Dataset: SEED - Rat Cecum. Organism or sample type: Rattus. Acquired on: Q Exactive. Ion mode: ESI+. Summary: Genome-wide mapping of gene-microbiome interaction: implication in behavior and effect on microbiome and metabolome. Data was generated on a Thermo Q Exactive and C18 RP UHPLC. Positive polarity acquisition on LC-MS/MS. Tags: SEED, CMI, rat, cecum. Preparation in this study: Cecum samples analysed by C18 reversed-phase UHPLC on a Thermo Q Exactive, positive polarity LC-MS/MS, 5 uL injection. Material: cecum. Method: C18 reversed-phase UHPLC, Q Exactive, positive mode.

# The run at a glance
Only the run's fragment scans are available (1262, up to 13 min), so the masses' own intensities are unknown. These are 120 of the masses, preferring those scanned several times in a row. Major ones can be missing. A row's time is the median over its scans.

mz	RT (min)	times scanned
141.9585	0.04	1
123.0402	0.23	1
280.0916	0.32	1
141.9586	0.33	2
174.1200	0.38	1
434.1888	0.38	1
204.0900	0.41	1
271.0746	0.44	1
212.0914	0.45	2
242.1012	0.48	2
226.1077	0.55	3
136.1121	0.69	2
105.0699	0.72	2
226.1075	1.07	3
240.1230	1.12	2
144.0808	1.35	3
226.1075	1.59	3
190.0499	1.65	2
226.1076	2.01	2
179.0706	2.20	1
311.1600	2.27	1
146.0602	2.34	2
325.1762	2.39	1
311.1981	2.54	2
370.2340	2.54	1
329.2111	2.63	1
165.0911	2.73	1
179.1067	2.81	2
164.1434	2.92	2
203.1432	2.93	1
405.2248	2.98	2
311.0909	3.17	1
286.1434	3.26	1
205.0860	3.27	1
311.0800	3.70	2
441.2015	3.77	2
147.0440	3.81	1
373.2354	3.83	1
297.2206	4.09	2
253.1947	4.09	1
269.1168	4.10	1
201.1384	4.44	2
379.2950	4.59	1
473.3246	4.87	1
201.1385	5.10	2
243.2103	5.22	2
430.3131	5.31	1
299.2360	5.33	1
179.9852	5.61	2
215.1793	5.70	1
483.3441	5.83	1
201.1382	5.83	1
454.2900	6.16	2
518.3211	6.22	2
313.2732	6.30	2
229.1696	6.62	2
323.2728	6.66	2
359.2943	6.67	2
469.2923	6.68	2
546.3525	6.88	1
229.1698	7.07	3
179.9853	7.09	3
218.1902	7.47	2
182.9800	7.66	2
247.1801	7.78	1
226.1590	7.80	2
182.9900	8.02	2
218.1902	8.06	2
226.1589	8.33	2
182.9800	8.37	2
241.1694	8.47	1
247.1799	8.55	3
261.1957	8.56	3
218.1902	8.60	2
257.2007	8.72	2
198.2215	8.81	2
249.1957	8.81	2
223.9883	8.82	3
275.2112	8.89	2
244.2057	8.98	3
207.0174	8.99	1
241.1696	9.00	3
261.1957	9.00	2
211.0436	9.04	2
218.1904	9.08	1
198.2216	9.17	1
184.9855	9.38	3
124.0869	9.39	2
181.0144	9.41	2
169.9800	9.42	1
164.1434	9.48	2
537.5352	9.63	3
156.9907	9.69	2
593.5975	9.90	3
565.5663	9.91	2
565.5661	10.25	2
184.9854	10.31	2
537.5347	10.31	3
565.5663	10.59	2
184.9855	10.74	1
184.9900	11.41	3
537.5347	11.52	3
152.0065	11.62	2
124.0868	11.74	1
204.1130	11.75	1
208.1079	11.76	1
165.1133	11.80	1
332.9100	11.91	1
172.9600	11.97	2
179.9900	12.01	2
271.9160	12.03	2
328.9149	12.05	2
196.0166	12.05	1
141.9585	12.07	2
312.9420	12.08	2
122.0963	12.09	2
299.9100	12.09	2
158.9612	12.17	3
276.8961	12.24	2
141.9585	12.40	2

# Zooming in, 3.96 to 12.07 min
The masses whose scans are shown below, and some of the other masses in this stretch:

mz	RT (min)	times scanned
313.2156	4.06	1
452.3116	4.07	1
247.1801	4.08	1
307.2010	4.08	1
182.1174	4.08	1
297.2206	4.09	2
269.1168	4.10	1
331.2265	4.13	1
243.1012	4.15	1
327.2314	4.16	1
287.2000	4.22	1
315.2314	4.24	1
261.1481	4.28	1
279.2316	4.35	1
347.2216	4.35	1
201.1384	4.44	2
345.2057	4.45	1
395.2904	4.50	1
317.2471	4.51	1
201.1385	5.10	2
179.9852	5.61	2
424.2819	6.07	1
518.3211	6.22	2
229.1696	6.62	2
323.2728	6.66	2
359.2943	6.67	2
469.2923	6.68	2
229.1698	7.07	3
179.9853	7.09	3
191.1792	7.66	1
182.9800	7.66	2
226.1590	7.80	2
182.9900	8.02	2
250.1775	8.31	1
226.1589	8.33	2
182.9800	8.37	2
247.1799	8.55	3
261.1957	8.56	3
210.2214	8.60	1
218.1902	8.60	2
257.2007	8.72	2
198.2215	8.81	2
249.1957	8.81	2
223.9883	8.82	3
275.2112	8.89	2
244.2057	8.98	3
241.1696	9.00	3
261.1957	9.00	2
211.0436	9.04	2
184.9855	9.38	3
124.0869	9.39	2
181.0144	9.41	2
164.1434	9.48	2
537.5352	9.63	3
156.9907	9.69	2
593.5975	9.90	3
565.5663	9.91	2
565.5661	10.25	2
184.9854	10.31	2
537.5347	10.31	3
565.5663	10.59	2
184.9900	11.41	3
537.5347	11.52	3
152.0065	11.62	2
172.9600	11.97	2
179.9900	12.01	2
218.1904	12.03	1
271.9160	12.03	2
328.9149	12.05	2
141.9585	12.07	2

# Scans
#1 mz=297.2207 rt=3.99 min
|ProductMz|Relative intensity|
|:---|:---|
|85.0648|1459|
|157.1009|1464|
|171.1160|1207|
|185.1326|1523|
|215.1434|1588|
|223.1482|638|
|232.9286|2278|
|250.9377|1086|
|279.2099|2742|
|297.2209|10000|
Composition C21H29O+; not identified further. Class: Steroids and steroid derivatives.
Peak formulas, by exact mass: 297.2209 precursor; 279.2099 C21H27+ loss of H2O; 223.1482 C17H19+ loss of C4H10O; 215.1434 C15H19O+ loss of C6H10; 185.1326 C14H17+; 171.1160 C13H15+; 157.1009 C12H13+; 85.0648 C5H9O+
Candidates, with the chance of each: 7-Dehydropregnenolone, CC(=O)C1CCC2C3=CC=C4CC(O)CCC4(C)C3CCC12C as [M+H-H2O]+, p=26%; CC(=O)C1CCC2C3=CC=C4C=CCCC4(C)C3CCC12C as [M+H]+, p=18%; other, p=56%

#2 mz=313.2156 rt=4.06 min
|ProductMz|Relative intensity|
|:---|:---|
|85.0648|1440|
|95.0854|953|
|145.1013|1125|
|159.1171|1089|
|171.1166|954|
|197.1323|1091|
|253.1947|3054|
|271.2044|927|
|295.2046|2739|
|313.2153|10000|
Composition C21H29O2+; not identified further.
Peak formulas, by exact mass: 313.2153 precursor; 295.2046 C21H27O+ loss of H2O; 271.2044 C19H27O+ loss of C2H2O; 253.1947 C19H25+ loss of C2H4O2; 197.1323 C15H17+; 171.1166 C13H15+; 159.1171 C12H15+; 145.1013 C11H13+; 95.0854 C7H11+; 85.0648 C5H9O+
Candidates, with the chance of each: dydrogesterone, CC(=O)C1CCC2C3C=CC4=CC(=O)CCC4(C)C3CCC12C as [M+H]+, p=10%; 11alpha,12alpha-Epoxy-5beta-pregnane-3,20-dione, CC(=O)C1CCC2C3CCC4CC(=O)CCC4(C)C3C3OC3C12C as [M+H-H2O]+, p=7%; CC(=O)C1CCC2C3=CCC4CC(=O)CCC4(C)C3CC(O)C12C as [M+H-H2O]+ (in silico), p=3%; other, p=80%

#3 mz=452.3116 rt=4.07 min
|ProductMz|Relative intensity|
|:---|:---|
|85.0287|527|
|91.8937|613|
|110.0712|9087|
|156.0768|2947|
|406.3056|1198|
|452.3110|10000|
Likely formula C24H41N3O5 ([M+H]+, ion C24H42N3O5+). Class: Carboxylic acids and derivatives.
Peak formulas, by exact mass: 452.3110 precursor; 406.3056 C23H40N3O3+ loss of CH2O2; 156.0768 C6H10N3O2+; 110.0712 C5H8N3+; 85.0287 C4H5O2+
Candidates for C24H41N3O5 [M+H]+, with the chance of each: O=C(O)CCCCCCCCCCCCCCCCC(=O)NC(Cc1cnc[nH]1)C(=O)O (in silico), p=12%; O=C(CCCCCCCC1OC1CCCCCCCCO)NC(Cc1cnc[nH]1)C(=O)O (in silico), p=6%; other, p=82%

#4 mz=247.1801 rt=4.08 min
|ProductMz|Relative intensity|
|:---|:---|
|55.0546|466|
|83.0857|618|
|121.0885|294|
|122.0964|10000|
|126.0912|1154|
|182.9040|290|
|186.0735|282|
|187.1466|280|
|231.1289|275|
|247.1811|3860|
Composition C15H23N2O+; not identified further.
Peak formulas, by exact mass: 247.1811 precursor; 126.0912 C7H12NO+; 122.0964 C8H12N+; 83.0857 C6H11+; 55.0546 C4H7+

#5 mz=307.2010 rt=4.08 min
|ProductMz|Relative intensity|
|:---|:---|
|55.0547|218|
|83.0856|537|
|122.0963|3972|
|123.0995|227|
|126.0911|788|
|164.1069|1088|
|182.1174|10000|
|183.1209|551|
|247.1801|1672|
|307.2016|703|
Tentative composition C17H27N2O3+.
Peak formulas, by exact mass: 307.2016 precursor; 247.1801 C15H23N2O+ loss of C2H4O2; 182.1174 C10H16NO2+; 164.1069 C10H14NO+; 126.0911 C7H12NO+; 122.0963 C8H12N+; 83.0856 C6H11+

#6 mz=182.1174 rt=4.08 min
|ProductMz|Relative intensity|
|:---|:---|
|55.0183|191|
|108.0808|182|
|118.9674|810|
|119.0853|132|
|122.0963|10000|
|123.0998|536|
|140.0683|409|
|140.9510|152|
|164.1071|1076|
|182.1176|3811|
Likely formula C10H15NO2 ([M+H]+, ion C10H16NO2+).
Peak formulas, by exact mass: 182.1176 precursor; 164.1071 C10H14NO+ loss of H2O; 122.0963 C8H12N+ loss of C2H4O2

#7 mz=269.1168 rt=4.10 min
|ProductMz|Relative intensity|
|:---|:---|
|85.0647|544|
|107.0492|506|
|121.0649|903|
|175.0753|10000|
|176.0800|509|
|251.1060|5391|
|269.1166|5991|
Composition C17H17O3+; not identified further.
Peak formulas, by exact mass: 269.1166 precursor; 251.1060 C17H15O2+ loss of H2O; 175.0753 C11H11O2+ loss of C6H6O; 121.0649 C8H9O+; 107.0492 C7H7O+; 85.0647 C5H9O+

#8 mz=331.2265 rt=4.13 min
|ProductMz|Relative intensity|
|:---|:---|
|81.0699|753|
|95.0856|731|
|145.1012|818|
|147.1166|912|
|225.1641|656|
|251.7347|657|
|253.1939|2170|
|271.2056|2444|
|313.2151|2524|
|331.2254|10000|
Composition C21H31O3+; not identified further. Class: Steroids and steroid derivatives.
Peak formulas, by exact mass: 331.2254 precursor; 313.2151 C21H29O2+ loss of H2O; 271.2056 C19H27O+ loss of C2H4O2; 253.1939 C19H25+ loss of C2H6O3; 225.1641 C17H21+; 147.1166 C11H15+; 145.1012 C11H13+; 95.0856 C7H11+; 81.0699 C6H9+

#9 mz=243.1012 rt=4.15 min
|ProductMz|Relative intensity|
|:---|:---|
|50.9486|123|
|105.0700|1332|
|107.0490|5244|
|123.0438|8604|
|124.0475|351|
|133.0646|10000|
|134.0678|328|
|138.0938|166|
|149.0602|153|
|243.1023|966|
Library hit: Equol; C15H14O3; [M+H]+; Oc1ccc(C2COc3cc(O)ccc3C2)cc1. (Phenylpropanoids and polyketides > Isoflavonoids).
Peak formulas, by exact mass: 243.1023 precursor; 149.0602 C9H9O2+ from *C1COc2cc(O)ccc2C1; 133.0646 C9H9O+; 123.0438 C7H7O2+; 107.0490 C7H7O+ hydroxybenzyl; 105.0700 C8H9+

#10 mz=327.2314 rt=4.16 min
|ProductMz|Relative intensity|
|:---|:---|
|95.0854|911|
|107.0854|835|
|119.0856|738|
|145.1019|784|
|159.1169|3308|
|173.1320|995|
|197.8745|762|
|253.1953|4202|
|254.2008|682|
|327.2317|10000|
Composition C22H31O2+; not identified further.
Peak formulas, by exact mass: 327.2317 precursor; 253.1953 C19H25+ loss of C3H6O2; 173.1320 C13H17+; 159.1169 C12H15+; 145.1019 C11H13+; 119.0856 C9H11+; 107.0854 C8H11+; 95.0854 C7H11+

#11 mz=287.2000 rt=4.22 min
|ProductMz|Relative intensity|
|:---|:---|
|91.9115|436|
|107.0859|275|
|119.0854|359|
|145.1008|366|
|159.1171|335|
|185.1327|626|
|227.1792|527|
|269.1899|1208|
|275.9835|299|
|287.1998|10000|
Composition C19H27O2+; not identified further.
Peak formulas, by exact mass: 287.1998 precursor; 269.1899 C19H25O+ loss of H2O; 227.1792 C17H23+ loss of C2H4O2; 185.1327 C14H17+; 159.1171 C12H15+; 145.1008 C11H13+; 119.0854 C9H11+; 107.0859 C8H11+
Candidates for C19H26O2 [M+H]+, with the chance of each: CC12CCC(=O)CC1CCC1=C2CCC2(C)C(=O)CCC12, p=16%; other, p=84%

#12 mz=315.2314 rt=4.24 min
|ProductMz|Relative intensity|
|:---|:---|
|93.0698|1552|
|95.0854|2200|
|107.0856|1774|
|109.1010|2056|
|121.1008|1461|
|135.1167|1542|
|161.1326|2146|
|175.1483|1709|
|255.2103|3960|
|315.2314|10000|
Composition C21H31O2+; not identified further. Class: Steroids and steroid derivatives.
Peak formulas, by exact mass: 315.2314 precursor; 255.2103 C19H27+ loss of C2H4O2; 175.1483 C13H19+; 161.1326 C12H17+; 135.1167 C10H15+; 121.1008 C9H13+; 109.1010 C8H13+; 107.0856 C8H11+; 95.0854 C7H11+; 93.0698 C7H9+
Candidates, with the chance of each: 5beta-pregn-11-ene-3,20-dione, CC(=O)C1CCC2C3CCC4CC(=O)CCC4(C)C3C=CC12C as [M+H]+, p=37%; 5beta-dihydrodeoxycorticosterone, CC12CCC(=O)CC1CCC1C2CCC2(C)C(C(=O)CO)CCC12 as [M+H-H2O]+, p=4%; other, p=59%

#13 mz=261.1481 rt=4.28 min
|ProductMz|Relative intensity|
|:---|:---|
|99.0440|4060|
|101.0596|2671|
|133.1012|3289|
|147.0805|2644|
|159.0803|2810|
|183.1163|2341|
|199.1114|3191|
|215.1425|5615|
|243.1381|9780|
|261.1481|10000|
Composition C16H21O3+; not identified further.
Peak formulas, by exact mass: 261.1481 precursor; 243.1381 C16H19O2+ loss of H2O; 215.1425 C15H19O+ loss of CH2O2; 199.1114 C14H15O+ loss of C2H6O2; 183.1163 C14H15+ loss of C2H6O3; 159.0803 C11H11O+; 147.0805 C10H11O+; 133.1012 C10H13+; 101.0596 C5H9O2+; 99.0440 C5H7O2+

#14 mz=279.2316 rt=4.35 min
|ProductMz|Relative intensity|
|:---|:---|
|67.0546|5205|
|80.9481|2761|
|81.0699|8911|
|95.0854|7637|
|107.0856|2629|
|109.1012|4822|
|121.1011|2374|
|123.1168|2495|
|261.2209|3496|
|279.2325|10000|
Composition C18H31O2+; not identified further. Class: Fatty Acyls.
Peak formulas, by exact mass: 279.2325 precursor; 261.2209 C18H29O+ loss of H2O; 123.1168 C9H15+; 121.1011 C9H13+; 109.1012 C8H13+; 107.0856 C8H11+; 95.0854 C7H11+; 81.0699 C6H9+; 67.0546 C5H7+

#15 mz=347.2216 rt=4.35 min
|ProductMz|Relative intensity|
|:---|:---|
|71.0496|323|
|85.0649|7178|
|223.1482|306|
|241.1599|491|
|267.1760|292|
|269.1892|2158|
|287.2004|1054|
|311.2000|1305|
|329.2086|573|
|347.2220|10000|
Likely formula C21H30O4 ([M+H]+, ion C21H31O4+). Class: Steroids and steroid derivatives.
Peak formulas, by exact mass: 347.2220 precursor; 311.2000 C21H27O2+ loss of 2 H2O; 287.2004 C19H27O2+ loss of C2H4O2; 269.1892 C19H25O+ loss of C2H6O3; 85.0649 C5H9O+; 71.0496 C4H7O+
Candidates for C21H30O4 [M+H]+, with the chance of each: CC(=O)C1CCC2C3=CC(=O)C4CC(O)CCC4(C)C3C(O)CC12C, p=11%; CC(=O)C1CCC2C3=CC(=O)C4CC(O)C(O)CC4(C)C3CCC12C, p=6%; CC(=O)C1CCC2C3C(=O)C=C4CC(O)CCC4(C)C3C(O)CC12C, p=5%; CC(=O)C1CCC2C3CC(O)C4=CC(=O)CC(O)C4(C)C3CCC12C, p=4%; other, p=74%

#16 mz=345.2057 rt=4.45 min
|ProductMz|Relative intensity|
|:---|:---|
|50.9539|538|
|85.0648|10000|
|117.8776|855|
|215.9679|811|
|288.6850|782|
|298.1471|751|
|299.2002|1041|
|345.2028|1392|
Composition C21H29O4+; not identified further.
Peak formulas, by exact mass: 345.2028 precursor; 299.2002 C20H27O2+ loss of CH2O2; 85.0648 C5H9O+
Candidates for C21H28O4 [M+H]+, with the chance of each: Cc1c(C(O)C2CCCCC2)oc2ccc(OCC3CCCO3)cc12, p=11%; other, p=89%

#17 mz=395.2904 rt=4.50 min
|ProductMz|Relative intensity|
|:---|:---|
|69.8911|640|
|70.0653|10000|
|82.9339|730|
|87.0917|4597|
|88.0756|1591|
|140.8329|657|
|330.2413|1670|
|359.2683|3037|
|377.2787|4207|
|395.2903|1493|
Likely formula C22H38N2O4 ([M+H]+, ion C22H39N2O4+).
Peak formulas, by exact mass: 395.2903 precursor; 377.2787 C22H37N2O3+ loss of H2O; 359.2683 C22H35N2O2+ loss of 2 H2O; 330.2413 C21H32NO2+; 88.0756 C4H10NO+; 87.0917 C4H11N2+; 70.0653 C4H8N+

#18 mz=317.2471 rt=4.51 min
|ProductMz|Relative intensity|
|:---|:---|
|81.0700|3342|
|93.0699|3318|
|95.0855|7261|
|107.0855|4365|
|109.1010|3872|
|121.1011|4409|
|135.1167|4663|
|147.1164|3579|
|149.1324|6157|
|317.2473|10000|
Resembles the [M+H-H2O]+ spectrum of Lithocholic acid (CC(CCC(=O)O)C1CCC2C3CCC4CC(O)CCC4(C)C3CCC12C, m/z 359.2945); the precursor differs by -C3H6. Ion formula C21H33O2+. Treat the relationship as a lead only.
Peak formulas, by exact mass: 317.2473 precursor; 149.1324 C11H17+; 147.1164 C11H15+; 135.1167 C10H15+; 121.1011 C9H13+; 109.1010 C8H13+; 107.0855 C8H11+; 95.0855 C7H11+; 93.0699 C7H9+; 81.0700 C6H9+

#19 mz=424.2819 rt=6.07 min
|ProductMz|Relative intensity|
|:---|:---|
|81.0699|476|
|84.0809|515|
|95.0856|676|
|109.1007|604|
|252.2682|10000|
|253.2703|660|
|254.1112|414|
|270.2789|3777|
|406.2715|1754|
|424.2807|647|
Likely formula C20H42NO6P ([M+H]+, ion C20H43NO6P+). Class: Glycerophospholipids.
Peak formulas, by exact mass: 424.2807 precursor; 406.2715 C20H41NO5P+ loss of H2O; 270.2789 C17H36NO+; 252.2682 C17H34N+; 109.1007 C8H13+; 95.0856 C7H11+; 84.0809 C5H10N+; 81.0699 C6H9+

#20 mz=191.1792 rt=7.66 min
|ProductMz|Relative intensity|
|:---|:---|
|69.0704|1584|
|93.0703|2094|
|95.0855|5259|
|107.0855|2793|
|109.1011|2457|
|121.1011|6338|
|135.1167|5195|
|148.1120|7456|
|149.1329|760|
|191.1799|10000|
Composition C14H23+; not identified further.
Peak formulas, by exact mass: 191.1799 precursor; 149.1329 C11H17+ loss of C3H6; 135.1167 C10H15+ loss of C4H8; 121.1011 C9H13+ loss of C5H10; 109.1011 C8H13+ loss of C6H10; 107.0855 C8H11+ loss of C6H12; 95.0855 C7H11+ loss of C7H12; 93.0703 C7H9+ loss of C7H14; 69.0704 C5H9+

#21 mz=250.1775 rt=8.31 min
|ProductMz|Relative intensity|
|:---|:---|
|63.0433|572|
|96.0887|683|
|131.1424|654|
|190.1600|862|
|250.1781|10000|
Tentative composition C13H25NNaO2+. This ion alone may not settle the call.

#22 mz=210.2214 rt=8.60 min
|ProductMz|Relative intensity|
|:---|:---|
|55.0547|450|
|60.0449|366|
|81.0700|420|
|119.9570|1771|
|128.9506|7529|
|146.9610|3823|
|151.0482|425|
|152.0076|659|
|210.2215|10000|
By mass alone: 81.0700 C6H9+, 55.0547 C4H7+. No formula scored well. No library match.

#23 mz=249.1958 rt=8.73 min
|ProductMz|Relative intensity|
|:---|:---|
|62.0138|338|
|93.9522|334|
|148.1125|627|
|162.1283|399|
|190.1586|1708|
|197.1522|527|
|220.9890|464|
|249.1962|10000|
Likely formula C15H24N2O ([M+H]+, ion C15H25N2O+).
Peak formulas, by exact mass: 249.1962 precursor; 190.1586 C13H20N+ loss of C2H5NO; 162.1283 C11H16N+ loss of C4H9NO; 148.1125 C10H14N+
Candidates for C15H24N2O [M+H]+, with the chance of each: Matrine, O=C1CCCC2C3CCCN4CCCC(CN12)C34, p=29%; CC(=O)NC1(C)C2CCC3(C)N=C(C)C1CC3C2, p=4%; other, p=67%

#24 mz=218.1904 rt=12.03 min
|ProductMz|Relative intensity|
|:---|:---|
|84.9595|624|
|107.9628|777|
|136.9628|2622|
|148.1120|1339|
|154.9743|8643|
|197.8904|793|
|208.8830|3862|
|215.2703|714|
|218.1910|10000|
Reads as inorganic or metal-containing ion. This scan alone may not settle the call.

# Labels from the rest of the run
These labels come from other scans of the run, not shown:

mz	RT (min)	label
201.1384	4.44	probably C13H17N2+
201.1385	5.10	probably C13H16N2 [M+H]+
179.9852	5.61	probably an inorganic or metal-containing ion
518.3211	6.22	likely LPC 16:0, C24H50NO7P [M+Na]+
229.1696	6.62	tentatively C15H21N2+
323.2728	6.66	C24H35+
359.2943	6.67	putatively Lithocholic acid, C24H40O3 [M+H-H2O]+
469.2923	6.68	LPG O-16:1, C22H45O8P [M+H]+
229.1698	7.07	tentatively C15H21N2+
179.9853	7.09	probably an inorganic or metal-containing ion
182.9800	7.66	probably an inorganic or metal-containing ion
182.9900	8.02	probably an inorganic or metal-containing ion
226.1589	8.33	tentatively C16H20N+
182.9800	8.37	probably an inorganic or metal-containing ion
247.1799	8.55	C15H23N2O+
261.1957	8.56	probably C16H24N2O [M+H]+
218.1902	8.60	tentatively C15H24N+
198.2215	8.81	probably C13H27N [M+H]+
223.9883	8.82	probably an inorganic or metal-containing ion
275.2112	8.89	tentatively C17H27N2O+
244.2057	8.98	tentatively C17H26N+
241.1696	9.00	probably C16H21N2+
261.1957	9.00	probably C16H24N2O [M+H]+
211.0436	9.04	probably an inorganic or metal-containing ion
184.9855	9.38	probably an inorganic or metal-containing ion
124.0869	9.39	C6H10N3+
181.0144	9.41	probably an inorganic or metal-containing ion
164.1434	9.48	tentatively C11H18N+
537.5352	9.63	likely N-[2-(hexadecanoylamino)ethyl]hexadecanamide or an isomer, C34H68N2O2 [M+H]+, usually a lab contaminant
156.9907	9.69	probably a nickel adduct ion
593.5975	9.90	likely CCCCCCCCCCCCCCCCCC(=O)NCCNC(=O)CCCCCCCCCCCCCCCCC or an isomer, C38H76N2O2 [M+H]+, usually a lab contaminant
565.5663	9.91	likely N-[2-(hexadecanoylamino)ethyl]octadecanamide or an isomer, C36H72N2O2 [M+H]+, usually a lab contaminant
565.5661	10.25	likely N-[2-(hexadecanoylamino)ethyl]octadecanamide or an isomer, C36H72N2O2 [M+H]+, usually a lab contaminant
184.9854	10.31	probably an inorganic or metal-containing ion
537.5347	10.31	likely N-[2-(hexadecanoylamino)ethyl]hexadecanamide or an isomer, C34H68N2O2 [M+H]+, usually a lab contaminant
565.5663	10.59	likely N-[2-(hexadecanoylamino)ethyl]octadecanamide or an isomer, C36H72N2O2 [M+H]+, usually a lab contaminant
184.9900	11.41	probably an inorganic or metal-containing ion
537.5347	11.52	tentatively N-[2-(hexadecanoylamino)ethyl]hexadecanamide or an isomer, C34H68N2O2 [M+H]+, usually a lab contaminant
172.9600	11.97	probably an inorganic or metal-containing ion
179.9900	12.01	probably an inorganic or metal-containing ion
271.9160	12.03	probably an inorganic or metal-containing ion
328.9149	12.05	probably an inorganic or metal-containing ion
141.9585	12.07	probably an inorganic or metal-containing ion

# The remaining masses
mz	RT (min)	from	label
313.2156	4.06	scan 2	C21H29O2+
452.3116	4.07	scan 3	probably C24H41N3O5 [M+H]+
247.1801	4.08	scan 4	C15H23N2O+
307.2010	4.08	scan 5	tentatively C17H27N2O3+
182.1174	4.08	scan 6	probably C10H15NO2 [M+H]+
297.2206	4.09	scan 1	C21H29O+
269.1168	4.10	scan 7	C17H17O3+
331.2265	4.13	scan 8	C21H31O3+
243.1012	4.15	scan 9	putatively Equol, C15H14O3 [M+H]+
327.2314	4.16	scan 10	C22H31O2+
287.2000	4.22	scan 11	C19H27O2+
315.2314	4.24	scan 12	C21H31O2+
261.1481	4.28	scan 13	C16H21O3+
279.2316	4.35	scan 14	C18H31O2+
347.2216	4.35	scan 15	probably C21H30O4 [M+H]+
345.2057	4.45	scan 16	C21H29O4+
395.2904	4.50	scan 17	probably C22H38N2O4 [M+H]+
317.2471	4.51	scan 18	C21H33O2+
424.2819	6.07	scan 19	probably C20H42NO6P [M+H]+
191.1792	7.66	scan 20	C14H23+
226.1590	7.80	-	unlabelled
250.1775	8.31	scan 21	tentatively C13H25NNaO2+
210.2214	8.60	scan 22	unlabelled
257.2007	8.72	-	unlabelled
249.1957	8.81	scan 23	probably C15H24N2O [M+H]+
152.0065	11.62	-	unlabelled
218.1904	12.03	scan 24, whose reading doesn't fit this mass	unlabelled